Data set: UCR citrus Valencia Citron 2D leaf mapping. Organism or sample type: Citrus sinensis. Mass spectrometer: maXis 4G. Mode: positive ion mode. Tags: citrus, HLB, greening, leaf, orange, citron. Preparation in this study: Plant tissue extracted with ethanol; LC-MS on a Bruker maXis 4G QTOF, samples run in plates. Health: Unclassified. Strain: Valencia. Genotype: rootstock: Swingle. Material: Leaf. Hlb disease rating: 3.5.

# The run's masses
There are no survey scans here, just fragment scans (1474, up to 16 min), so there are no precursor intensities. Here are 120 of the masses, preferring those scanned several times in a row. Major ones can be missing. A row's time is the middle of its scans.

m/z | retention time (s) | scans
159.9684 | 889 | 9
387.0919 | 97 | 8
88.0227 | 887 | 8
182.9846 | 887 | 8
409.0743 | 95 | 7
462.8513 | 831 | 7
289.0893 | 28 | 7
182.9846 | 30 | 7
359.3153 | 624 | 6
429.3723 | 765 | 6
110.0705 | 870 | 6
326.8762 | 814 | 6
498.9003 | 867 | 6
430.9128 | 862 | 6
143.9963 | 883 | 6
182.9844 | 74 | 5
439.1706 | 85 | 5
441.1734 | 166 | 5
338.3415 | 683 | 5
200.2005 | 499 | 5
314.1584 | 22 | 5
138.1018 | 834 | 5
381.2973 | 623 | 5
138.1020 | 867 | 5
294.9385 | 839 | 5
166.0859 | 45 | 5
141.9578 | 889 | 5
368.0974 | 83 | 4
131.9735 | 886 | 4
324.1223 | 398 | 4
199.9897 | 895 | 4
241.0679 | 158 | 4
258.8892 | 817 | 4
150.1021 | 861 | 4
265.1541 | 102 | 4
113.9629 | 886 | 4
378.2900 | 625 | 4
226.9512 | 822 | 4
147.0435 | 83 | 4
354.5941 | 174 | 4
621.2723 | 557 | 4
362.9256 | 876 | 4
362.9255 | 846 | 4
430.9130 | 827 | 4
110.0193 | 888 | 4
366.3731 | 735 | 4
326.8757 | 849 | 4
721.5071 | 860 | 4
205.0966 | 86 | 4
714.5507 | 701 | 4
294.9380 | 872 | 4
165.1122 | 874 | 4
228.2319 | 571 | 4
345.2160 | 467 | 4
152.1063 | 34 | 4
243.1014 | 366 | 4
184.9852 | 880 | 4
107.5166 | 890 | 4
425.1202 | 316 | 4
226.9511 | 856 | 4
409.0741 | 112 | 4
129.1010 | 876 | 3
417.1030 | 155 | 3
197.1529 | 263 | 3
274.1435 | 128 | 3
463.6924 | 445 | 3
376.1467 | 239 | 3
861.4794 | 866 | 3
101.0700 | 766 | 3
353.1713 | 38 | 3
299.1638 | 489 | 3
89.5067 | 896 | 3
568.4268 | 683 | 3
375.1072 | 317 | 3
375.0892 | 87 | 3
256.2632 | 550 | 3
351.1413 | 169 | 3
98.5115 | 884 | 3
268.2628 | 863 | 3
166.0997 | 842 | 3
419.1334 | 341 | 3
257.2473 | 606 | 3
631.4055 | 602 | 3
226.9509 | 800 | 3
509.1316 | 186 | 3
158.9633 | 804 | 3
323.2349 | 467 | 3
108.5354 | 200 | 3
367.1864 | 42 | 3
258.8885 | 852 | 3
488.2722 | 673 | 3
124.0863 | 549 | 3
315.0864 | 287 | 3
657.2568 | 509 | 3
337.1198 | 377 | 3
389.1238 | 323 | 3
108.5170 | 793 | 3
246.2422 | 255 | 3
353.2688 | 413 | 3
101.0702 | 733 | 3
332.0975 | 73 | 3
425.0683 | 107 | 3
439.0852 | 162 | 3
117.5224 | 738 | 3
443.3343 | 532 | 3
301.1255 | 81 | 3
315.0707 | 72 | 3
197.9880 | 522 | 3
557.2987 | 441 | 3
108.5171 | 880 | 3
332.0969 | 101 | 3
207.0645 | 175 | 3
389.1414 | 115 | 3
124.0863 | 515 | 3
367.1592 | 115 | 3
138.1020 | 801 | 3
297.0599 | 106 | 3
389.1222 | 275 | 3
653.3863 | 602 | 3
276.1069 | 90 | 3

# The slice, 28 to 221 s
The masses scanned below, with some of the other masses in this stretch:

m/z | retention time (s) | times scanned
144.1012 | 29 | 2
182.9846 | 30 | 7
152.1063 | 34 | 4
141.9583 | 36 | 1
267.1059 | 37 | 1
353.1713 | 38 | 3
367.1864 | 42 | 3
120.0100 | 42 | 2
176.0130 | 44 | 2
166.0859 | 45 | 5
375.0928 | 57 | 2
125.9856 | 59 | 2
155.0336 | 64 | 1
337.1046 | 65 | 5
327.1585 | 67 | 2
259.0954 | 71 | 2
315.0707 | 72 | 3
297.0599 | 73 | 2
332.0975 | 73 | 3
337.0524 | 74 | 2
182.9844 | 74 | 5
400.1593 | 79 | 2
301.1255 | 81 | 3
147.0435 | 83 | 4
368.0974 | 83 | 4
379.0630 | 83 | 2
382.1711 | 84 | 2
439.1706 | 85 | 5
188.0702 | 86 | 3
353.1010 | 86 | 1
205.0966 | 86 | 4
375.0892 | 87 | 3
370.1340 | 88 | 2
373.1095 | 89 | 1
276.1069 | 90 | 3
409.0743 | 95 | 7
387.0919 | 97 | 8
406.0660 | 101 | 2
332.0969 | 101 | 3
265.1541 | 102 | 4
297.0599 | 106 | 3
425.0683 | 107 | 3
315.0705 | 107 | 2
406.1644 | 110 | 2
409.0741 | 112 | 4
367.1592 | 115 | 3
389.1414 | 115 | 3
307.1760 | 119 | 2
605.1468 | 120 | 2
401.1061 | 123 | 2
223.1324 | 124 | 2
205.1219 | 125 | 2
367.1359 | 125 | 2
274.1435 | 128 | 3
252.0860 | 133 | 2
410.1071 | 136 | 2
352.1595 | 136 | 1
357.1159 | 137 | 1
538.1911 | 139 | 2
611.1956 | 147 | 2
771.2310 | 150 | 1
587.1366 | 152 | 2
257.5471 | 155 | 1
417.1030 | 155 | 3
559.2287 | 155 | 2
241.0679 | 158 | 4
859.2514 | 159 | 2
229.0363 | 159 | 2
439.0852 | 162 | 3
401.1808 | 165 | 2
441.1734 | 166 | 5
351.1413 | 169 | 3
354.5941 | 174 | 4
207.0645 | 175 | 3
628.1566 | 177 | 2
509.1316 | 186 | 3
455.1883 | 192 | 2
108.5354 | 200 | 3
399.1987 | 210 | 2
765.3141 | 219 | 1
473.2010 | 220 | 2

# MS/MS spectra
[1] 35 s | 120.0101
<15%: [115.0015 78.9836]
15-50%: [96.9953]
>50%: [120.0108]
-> Best ion formula, uncertain: C3H6NO2S+. This scan alone may not settle the call.

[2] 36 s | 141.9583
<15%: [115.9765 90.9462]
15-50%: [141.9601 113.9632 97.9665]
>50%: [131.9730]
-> Reads as inorganic or metal-containing ion.

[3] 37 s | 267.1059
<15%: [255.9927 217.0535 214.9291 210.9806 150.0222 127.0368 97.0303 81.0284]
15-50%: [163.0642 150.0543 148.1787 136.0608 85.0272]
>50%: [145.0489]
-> Best ion formula, uncertain: C10H19O8+.
Fragment ions: 85.0272 C4H5O2+; 145.0489 C6H9O4+

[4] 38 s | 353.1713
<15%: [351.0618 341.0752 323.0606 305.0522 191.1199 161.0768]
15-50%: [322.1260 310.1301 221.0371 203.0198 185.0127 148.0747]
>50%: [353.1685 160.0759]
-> Ion C17H25N2O6+, likely [M+H]+ of C17H24N2O6; structure open. This scan alone may not settle the call.
Fragment ions: 148.0747 C9H10NO+; 160.0759 C10H10NO+; 310.1301 C15H20NO6+ loss of C2H5N; 322.1260 C16H20NO6+ loss of CH5N; 353.1685 C17H25N2O6+ (precursor)
Possible structures for C17H24N2O6 [M+H]+ (probability): CNCCc1c[nH]c2ccc(OC3OC(CO)C(O)C(O)C3O)cc12 (14%); none of these (86%)

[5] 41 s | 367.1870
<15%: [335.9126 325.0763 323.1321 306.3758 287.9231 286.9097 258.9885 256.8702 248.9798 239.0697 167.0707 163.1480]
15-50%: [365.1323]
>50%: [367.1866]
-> Ion formula C18H27N2O6+; adduct and structure open. This scan alone may not settle the call.

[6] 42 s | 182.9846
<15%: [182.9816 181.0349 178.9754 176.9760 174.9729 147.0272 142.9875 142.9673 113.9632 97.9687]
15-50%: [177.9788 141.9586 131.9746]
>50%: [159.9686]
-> Reads as inorganic or metal-containing ion.

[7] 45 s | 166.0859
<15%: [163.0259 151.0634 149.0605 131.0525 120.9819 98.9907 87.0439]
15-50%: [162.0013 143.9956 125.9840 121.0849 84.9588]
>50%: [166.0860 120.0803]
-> [M+H]+ of C9H11NO2, probably Phenylalanine, NC(Cc1ccccc1)C(=O)O.

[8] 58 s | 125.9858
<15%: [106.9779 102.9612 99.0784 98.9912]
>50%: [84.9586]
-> Probably not a sample metabolite as such: calcium adduct ion, CaC3H4NO2+. This scan alone may not settle the call.

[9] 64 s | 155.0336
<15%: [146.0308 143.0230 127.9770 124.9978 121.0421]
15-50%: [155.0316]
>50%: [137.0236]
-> Ion C7H7O4+, likely [M+H]+ of C7H6O4; structure open. This scan alone may not settle the call.
Fragment ions: 137.0236 C7H5O3+ loss of H2O
Possible structures for C7H6O4 [M+H]+ (probability): 2,4-Dihydroxybenzoic acid, O=C(O)c1ccc(O)cc1O (10%); 3,5-dihydroxybenzoic acid, O=C(O)c1cc(O)cc(O)c1 (5%); 3-acetyl-4-hydroxypyran-2-one, CC(=O)c1c(O)ccoc1=O (5%); 3,4,5-trihydroxycyclohepta-2,4,6-trien-1-one, O=c1ccc(O)c(O)c(O)c1 (4%); 2,3-Dihydroxybenzoic acid, O=C(O)c1cccc(O)c1O (3%); none of these (73%)

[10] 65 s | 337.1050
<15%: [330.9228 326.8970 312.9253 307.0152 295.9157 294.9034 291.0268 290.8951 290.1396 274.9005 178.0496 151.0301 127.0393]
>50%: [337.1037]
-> Best ion formula, uncertain: C18H18NaO5+. Another ion of the same compound would help confirm this.

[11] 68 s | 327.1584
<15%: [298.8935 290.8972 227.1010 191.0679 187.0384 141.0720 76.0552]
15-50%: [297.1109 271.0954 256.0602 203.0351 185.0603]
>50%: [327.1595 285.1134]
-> Ion C20H23O4+, likely [M+H]+ of C20H22O4; structure open.

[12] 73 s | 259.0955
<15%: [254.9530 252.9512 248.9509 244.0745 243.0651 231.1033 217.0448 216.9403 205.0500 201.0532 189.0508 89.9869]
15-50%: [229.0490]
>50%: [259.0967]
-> Best ion formula, uncertain: C15H15O4+.

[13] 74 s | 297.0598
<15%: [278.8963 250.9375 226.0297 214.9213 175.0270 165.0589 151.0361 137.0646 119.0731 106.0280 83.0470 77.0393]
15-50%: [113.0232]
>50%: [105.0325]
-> Ion C13H13O8+, likely [M+H]+ of C13H12O8; structure open. This scan alone may not settle the call.
Fragment ions: 77.0393 C6H5+; 105.0325 C7H5O+; 113.0232 C5H5O3+
Possible structures for C13H12O8 [M+H]+ (probability): 2-(2-benzoyloxy-2-oxoethyl)-2-hydroxybutanedioic acid, O=C(O)CC(O)(CC(=O)OC(=O)c1ccccc1)C(=O)O (8%); 2-benzoyloxypropane-1,2,3-tricarboxylic acid, O=C(O)CC(CC(=O)O)(OC(=O)c1ccccc1)C(=O)O (5%); none of these (87%)

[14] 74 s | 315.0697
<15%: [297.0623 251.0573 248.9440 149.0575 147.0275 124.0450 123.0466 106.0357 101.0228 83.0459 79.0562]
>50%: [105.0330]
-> Best ion formula, uncertain: C13H15O9+. Another ion of the same compound would help confirm this.
Fragment ions: 101.0228 C4H5O3+; 105.0330 C7H5O+; 147.0275 C5H7O5+; 297.0623 C13H13O8+ loss of H2O

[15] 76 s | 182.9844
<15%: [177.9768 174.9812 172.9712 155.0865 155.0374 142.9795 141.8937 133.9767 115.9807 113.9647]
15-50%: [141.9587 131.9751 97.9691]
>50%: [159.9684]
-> Reads as inorganic or metal-containing ion.

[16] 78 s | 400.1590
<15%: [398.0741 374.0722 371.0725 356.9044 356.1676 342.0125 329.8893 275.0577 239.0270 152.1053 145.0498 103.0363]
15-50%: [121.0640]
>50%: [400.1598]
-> Ion formula C18H26NO9+; adduct and structure open. This scan alone may not settle the call.

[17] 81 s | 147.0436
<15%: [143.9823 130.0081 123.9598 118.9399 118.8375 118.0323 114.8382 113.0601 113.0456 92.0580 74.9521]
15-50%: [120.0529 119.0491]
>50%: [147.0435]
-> Ion formula C9H7O2+; adduct and structure open.

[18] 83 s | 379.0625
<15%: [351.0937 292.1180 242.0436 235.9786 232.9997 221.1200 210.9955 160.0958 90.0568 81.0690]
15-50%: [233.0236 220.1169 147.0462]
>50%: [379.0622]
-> Best ion formula, uncertain: C15H16NaO10+. This scan alone may not settle the call. Much of the strong signal is not assigned to this ion.

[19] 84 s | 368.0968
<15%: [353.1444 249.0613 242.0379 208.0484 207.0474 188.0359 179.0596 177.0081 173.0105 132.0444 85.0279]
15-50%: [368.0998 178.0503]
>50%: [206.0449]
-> Ion C16H18NO9+, likely [M+H]+ of C16H17NO9; structure open. This scan alone may not settle the call.
Fragment ions: 85.0279 C4H5O2+; 178.0503 C9H8NO3+; 206.0449 C10H8NO4+; 249.0613 C9H13O8+; 368.0998 C16H18NO9+ (precursor)

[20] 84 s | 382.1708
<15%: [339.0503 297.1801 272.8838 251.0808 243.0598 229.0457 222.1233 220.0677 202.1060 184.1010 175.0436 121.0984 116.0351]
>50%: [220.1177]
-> [M+H]+ of C15H27NO10; a weak lead is CC(C)(COC1OC(CO)C(O)C(O)C1O)C(O)C(=O)NCCC(=O)O or something close to it. Class: Fatty Acyls. This scan alone may not settle the call.
Fragment ions: 116.0351 C4H6NO3+; 202.1060 C9H16NO4+; 220.1177 C9H18NO5+
Possible structures for C15H27NO10 [M+H]+ (probability): CC(C)(COC1OC(CO)C(O)C(O)C1O)C(O)C(=O)NCCC(=O)O (21%); none of these (79%)

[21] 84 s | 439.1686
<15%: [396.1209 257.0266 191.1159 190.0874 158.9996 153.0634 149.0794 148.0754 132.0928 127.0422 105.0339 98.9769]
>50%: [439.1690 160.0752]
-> Ion C20H27N2O9+, likely [M+H]+ of C20H26N2O9; structure open. This scan alone may not settle the call.
Fragment ions: 105.0339 C7H5O+; 148.0754 C9H10NO+; 149.0794 C6H13O4+; 160.0752 C10H10NO+; 190.0874 C11H12NO2+; 257.0266 C10H9O8+; 439.1690 C20H27N2O9+ (precursor)
Possible structures for C20H26N2O9 [M+H]+ (probability): CNCCc1c[nH]c2ccc(OC3OC(COC(=O)CC(=O)O)C(O)C(O)C3O)cc12 (in silico) (14%); none of these (86%)

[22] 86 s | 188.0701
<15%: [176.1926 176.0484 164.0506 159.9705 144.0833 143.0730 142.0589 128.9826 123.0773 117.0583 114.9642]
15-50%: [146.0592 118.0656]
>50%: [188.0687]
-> Ion formula C11H10NO2+; adduct and structure open.

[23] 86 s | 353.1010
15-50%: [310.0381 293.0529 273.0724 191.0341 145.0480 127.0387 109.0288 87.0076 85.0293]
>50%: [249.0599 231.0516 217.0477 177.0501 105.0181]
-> Low-mass fragments fit 105.0181 C3H5O4+, 87.0076 C3H3O3+, 85.0293 C4H5O2+.

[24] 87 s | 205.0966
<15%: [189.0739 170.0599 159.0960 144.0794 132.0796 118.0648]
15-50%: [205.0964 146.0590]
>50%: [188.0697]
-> Level 2: Tryptophan | C11H12N2O2 | [M+H]+ | NC(Cc1c[nH]c2ccccc12)C(=O)O The spectrum does not separate it from O=C(O)CNCc1c[nH]c2ccccc12. Class: Organoheterocyclic compounds / Indoles and derivatives.
Fragment ions: 118.0648 C8H8N+ loss of C3H5NO2; 132.0796 C9H10N+ loss of C2H3NO2; 144.0794 C10H10N+ loss of CH3NO2; 146.0590 C9H8NO+ loss of C2H5NO; 170.0599 C11H8NO+ loss of H2O + NH3; 188.0697 C11H10NO2+ loss of NH3; 205.0964 C11H13N2O2+ (precursor)

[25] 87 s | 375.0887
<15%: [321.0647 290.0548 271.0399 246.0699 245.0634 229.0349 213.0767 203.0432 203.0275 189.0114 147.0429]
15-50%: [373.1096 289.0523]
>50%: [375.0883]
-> Ion C13H20NaO11+, likely [M+Na]+ of C13H20O11; structure open. This scan alone may not settle the call.
Fragment ions: 213.0767 C10H13O5+; 229.0349 C9H9O7+; 271.0399 C9H12NaO8+; 289.0523 C9H14NaO9+ loss of C4H6O2; 375.0883 C13H20NaO11+ (precursor)
Possible structures for C13H20O11 [M+Na]+ (probability): CC(C)(OC1OC(COC(=O)CC(=O)O)C(O)C(O)C1O)C(=O)O (in silico) (10%); none of these (90%)

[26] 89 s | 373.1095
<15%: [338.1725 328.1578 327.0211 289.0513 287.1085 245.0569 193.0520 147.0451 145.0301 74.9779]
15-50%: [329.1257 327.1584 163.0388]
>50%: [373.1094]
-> Best ion formula, uncertain: C14H22NaO10+. This scan alone may not settle the call.

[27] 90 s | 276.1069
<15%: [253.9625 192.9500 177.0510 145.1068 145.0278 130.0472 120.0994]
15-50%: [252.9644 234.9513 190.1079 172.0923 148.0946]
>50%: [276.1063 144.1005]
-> Best ion formula, uncertain: C11H18NO7+. This scan alone may not settle the call.
Fragment ions: 144.1005 C7H14NO2+; 145.0278 C9H5O2+; 190.1079 C8H16NO4+ loss of C3H2O3; 276.1063 C11H18NO7+ (precursor)

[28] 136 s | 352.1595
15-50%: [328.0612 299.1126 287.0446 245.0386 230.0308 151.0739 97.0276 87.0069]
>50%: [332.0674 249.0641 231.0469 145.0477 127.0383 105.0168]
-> Ion formula C14H26NO9+; adduct and structure open. This scan alone may not settle the call. Much of the strong signal is not assigned to this ion.

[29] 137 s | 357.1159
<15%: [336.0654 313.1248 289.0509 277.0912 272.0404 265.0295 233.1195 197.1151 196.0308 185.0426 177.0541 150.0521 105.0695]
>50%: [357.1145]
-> Ion formula C14H22NaO9+; adduct and structure open. Another ion of the same compound would help confirm this.

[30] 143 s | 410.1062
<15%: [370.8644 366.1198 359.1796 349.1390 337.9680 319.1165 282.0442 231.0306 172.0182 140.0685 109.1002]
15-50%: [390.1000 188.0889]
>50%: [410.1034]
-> Neutral losses: HF to 390.1000.

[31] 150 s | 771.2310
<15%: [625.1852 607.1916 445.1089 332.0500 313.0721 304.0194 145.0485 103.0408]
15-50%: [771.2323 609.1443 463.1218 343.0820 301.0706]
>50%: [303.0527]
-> Ion C34H43O20+, likely [M+H]+ of C34H42O20; structure open. Class: Flavonoids.
Fragment ions: 145.0485 C6H9O4+; 301.0706 C16H13O6+; 303.0527 C8H15O12+; 313.0721 C17H13O6+; 343.0820 C18H15O7+; 445.1089 C22H21O10+; 463.1218 C22H23O11+; 607.1916 C25H35O17+; 609.1443 C27H29O16+; 625.1852 C32H33O13+; 771.2323 C34H43O20+ (precursor)
Possible structures for C34H42O20 [M+H]+ (probability): Cc1cc(-c2oc3cc(O)cc(O)c3c(=O)c2OC2OC(COC3OC(C)C(O)C(O)C3O)C(O)C(O)C2OC2OC(CO)C(O)C(O)C2O)ccc1O (8%); Cc1cc(-c2oc3cc(O)cc(O)c3c(=O)c2OC2OC(COC3OC(C)C(OC4OC(CO)C(O)C(O)C4O)C(O)C3O)C(O)C(O)C2O)ccc1O (5%); none of these (87%)

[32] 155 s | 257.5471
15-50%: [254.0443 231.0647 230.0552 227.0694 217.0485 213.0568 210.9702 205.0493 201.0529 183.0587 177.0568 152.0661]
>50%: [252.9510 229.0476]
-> No annotation.

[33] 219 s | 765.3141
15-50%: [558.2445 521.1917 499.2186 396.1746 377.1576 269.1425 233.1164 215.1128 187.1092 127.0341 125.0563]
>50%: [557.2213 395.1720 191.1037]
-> Best ion formula, uncertain: C34H53O19+. This scan alone may not settle the call. Much of the strong signal is not assigned to this ion.

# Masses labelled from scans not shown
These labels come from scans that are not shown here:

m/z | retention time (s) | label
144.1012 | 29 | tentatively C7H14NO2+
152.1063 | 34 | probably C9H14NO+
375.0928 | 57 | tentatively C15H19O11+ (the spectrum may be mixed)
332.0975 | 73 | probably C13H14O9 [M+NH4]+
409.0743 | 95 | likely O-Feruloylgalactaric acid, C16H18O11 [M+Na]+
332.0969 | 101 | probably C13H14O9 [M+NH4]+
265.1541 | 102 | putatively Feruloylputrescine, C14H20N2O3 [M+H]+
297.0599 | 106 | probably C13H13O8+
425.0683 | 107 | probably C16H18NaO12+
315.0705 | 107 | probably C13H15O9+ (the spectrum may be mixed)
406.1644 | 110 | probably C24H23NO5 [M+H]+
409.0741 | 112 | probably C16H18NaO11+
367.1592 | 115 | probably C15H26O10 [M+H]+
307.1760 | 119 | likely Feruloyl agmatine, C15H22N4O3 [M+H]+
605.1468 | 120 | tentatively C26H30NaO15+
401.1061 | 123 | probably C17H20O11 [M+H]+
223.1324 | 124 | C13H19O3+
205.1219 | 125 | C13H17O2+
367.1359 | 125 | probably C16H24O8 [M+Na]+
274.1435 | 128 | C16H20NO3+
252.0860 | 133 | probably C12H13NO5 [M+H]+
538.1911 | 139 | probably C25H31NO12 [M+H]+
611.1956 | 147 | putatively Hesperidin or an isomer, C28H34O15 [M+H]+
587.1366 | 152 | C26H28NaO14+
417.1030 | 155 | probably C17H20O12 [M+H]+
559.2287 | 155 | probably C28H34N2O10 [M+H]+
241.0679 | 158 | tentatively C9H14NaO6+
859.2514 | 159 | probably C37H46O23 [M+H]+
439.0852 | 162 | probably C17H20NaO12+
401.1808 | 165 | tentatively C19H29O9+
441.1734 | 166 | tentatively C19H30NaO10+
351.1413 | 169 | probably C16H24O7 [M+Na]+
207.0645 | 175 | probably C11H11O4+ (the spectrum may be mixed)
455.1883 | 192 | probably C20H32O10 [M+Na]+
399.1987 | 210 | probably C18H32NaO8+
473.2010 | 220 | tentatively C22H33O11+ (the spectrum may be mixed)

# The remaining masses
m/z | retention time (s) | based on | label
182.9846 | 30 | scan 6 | probably an inorganic or metal-containing ion
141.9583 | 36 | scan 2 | probably an inorganic or metal-containing ion
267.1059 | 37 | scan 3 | tentatively C10H19O8+
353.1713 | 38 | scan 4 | probably C17H24N2O6 [M+H]+
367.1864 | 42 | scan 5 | probably C18H27N2O6+
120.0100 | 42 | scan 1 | tentatively C3H6NO2S+
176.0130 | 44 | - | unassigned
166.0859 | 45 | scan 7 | likely Phenylalanine, C9H11NO2 [M+H]+
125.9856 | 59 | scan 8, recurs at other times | probably a calcium adduct ion (perhaps background, or a peak's tail)
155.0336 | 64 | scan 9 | probably C7H6O4 [M+H]+
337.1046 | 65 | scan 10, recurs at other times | tentatively C18H18NaO5+ (perhaps background, or a peak's tail)
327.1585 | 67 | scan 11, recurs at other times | probably C20H22O4 [M+H]+ (perhaps background, or a peak's tail)
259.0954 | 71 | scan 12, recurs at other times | tentatively C15H15O4+ (perhaps background, or a peak's tail)
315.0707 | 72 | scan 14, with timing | probably [M+H]+ of the molecule that gives 332.0975 (C13H14O9)
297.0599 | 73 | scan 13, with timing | probably [M+H-H2O]+ of the molecule that gives 332.0975 (C13H14O9)
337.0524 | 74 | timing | probably [M+Na]+ of the molecule that gives 332.0975 (C13H14O9)
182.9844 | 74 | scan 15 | probably an inorganic or metal-containing ion
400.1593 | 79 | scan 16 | probably C18H26NO9+
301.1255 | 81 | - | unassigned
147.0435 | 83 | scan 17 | probably C9H7O2+
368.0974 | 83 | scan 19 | probably C16H17NO9 [M+H]+
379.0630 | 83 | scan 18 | tentatively C15H16NaO10+ (the spectrum may be mixed)
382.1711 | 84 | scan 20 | tentatively CC(C)(COC1OC(CO)C(O)C(O)C1O)C(O)C(=O)NCCC(=O)O or an isomer, C15H27NO10 [M+H]+
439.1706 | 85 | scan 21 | probably C20H26N2O9 [M+H]+
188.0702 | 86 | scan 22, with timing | probably [M+H-NH3]+ of the molecule that gives 205.0966 (putatively Tryptophan or an isomer)
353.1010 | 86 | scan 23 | unassigned
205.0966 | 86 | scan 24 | putatively Tryptophan or an isomer, C11H12N2O2 [M+H]+
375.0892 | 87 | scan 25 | probably C13H20O11 [M+Na]+
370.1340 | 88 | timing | probably [M+NH4]+ of the molecule that gives 375.0892 (C13H20O11)
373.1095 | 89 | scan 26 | tentatively C14H22NaO10+
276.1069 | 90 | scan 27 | tentatively C11H18NO7+
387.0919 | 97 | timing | probably [M+H]+ of the molecule that gives 409.0743 (likely O-Feruloylgalactaric acid)
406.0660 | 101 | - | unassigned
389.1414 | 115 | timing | probably [M+Na]+ of the molecule that gives 367.1592 (C15H26O10)
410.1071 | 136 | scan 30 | unassigned
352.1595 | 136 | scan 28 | probably C14H26NO9+ (the spectrum may be mixed)
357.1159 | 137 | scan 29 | probably C14H22NaO9+
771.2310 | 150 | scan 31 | probably C34H42O20 [M+H]+
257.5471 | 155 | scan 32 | unassigned
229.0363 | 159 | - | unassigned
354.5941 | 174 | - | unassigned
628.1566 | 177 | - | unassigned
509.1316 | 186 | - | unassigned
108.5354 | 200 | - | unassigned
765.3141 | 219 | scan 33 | tentatively C34H53O19+ (the spectrum may be mixed)

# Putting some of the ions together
- At 73 s, 4 masses probably come from one molecule, C13H14O9: 332.0975 [M+NH4]+, 315.0707 [M+H]+, 337.0524 [M+Na]+ and 297.0599 [M+H-H2O]+.
- At 86 s, 2 masses probably come from one molecule, putatively Tryptophan or an isomer (C11H12N2O2): 205.0966 [M+H]+ and 188.0702 [M+H-NH3]+.
- At 87 s, 2 masses probably come from one molecule, C13H20O11: 375.0892 [M+Na]+ and 370.1340 [M+NH4]+.
- At 95 s, 2 masses probably come from one molecule, likely O-Feruloylgalactaric acid (C16H18O11): 409.0743 [M+Na]+ and 387.0919 [M+H]+.
- At 115 s, 2 masses probably come from one molecule, C15H26O10: 367.1592 [M+H]+ and 389.1414 [M+Na]+.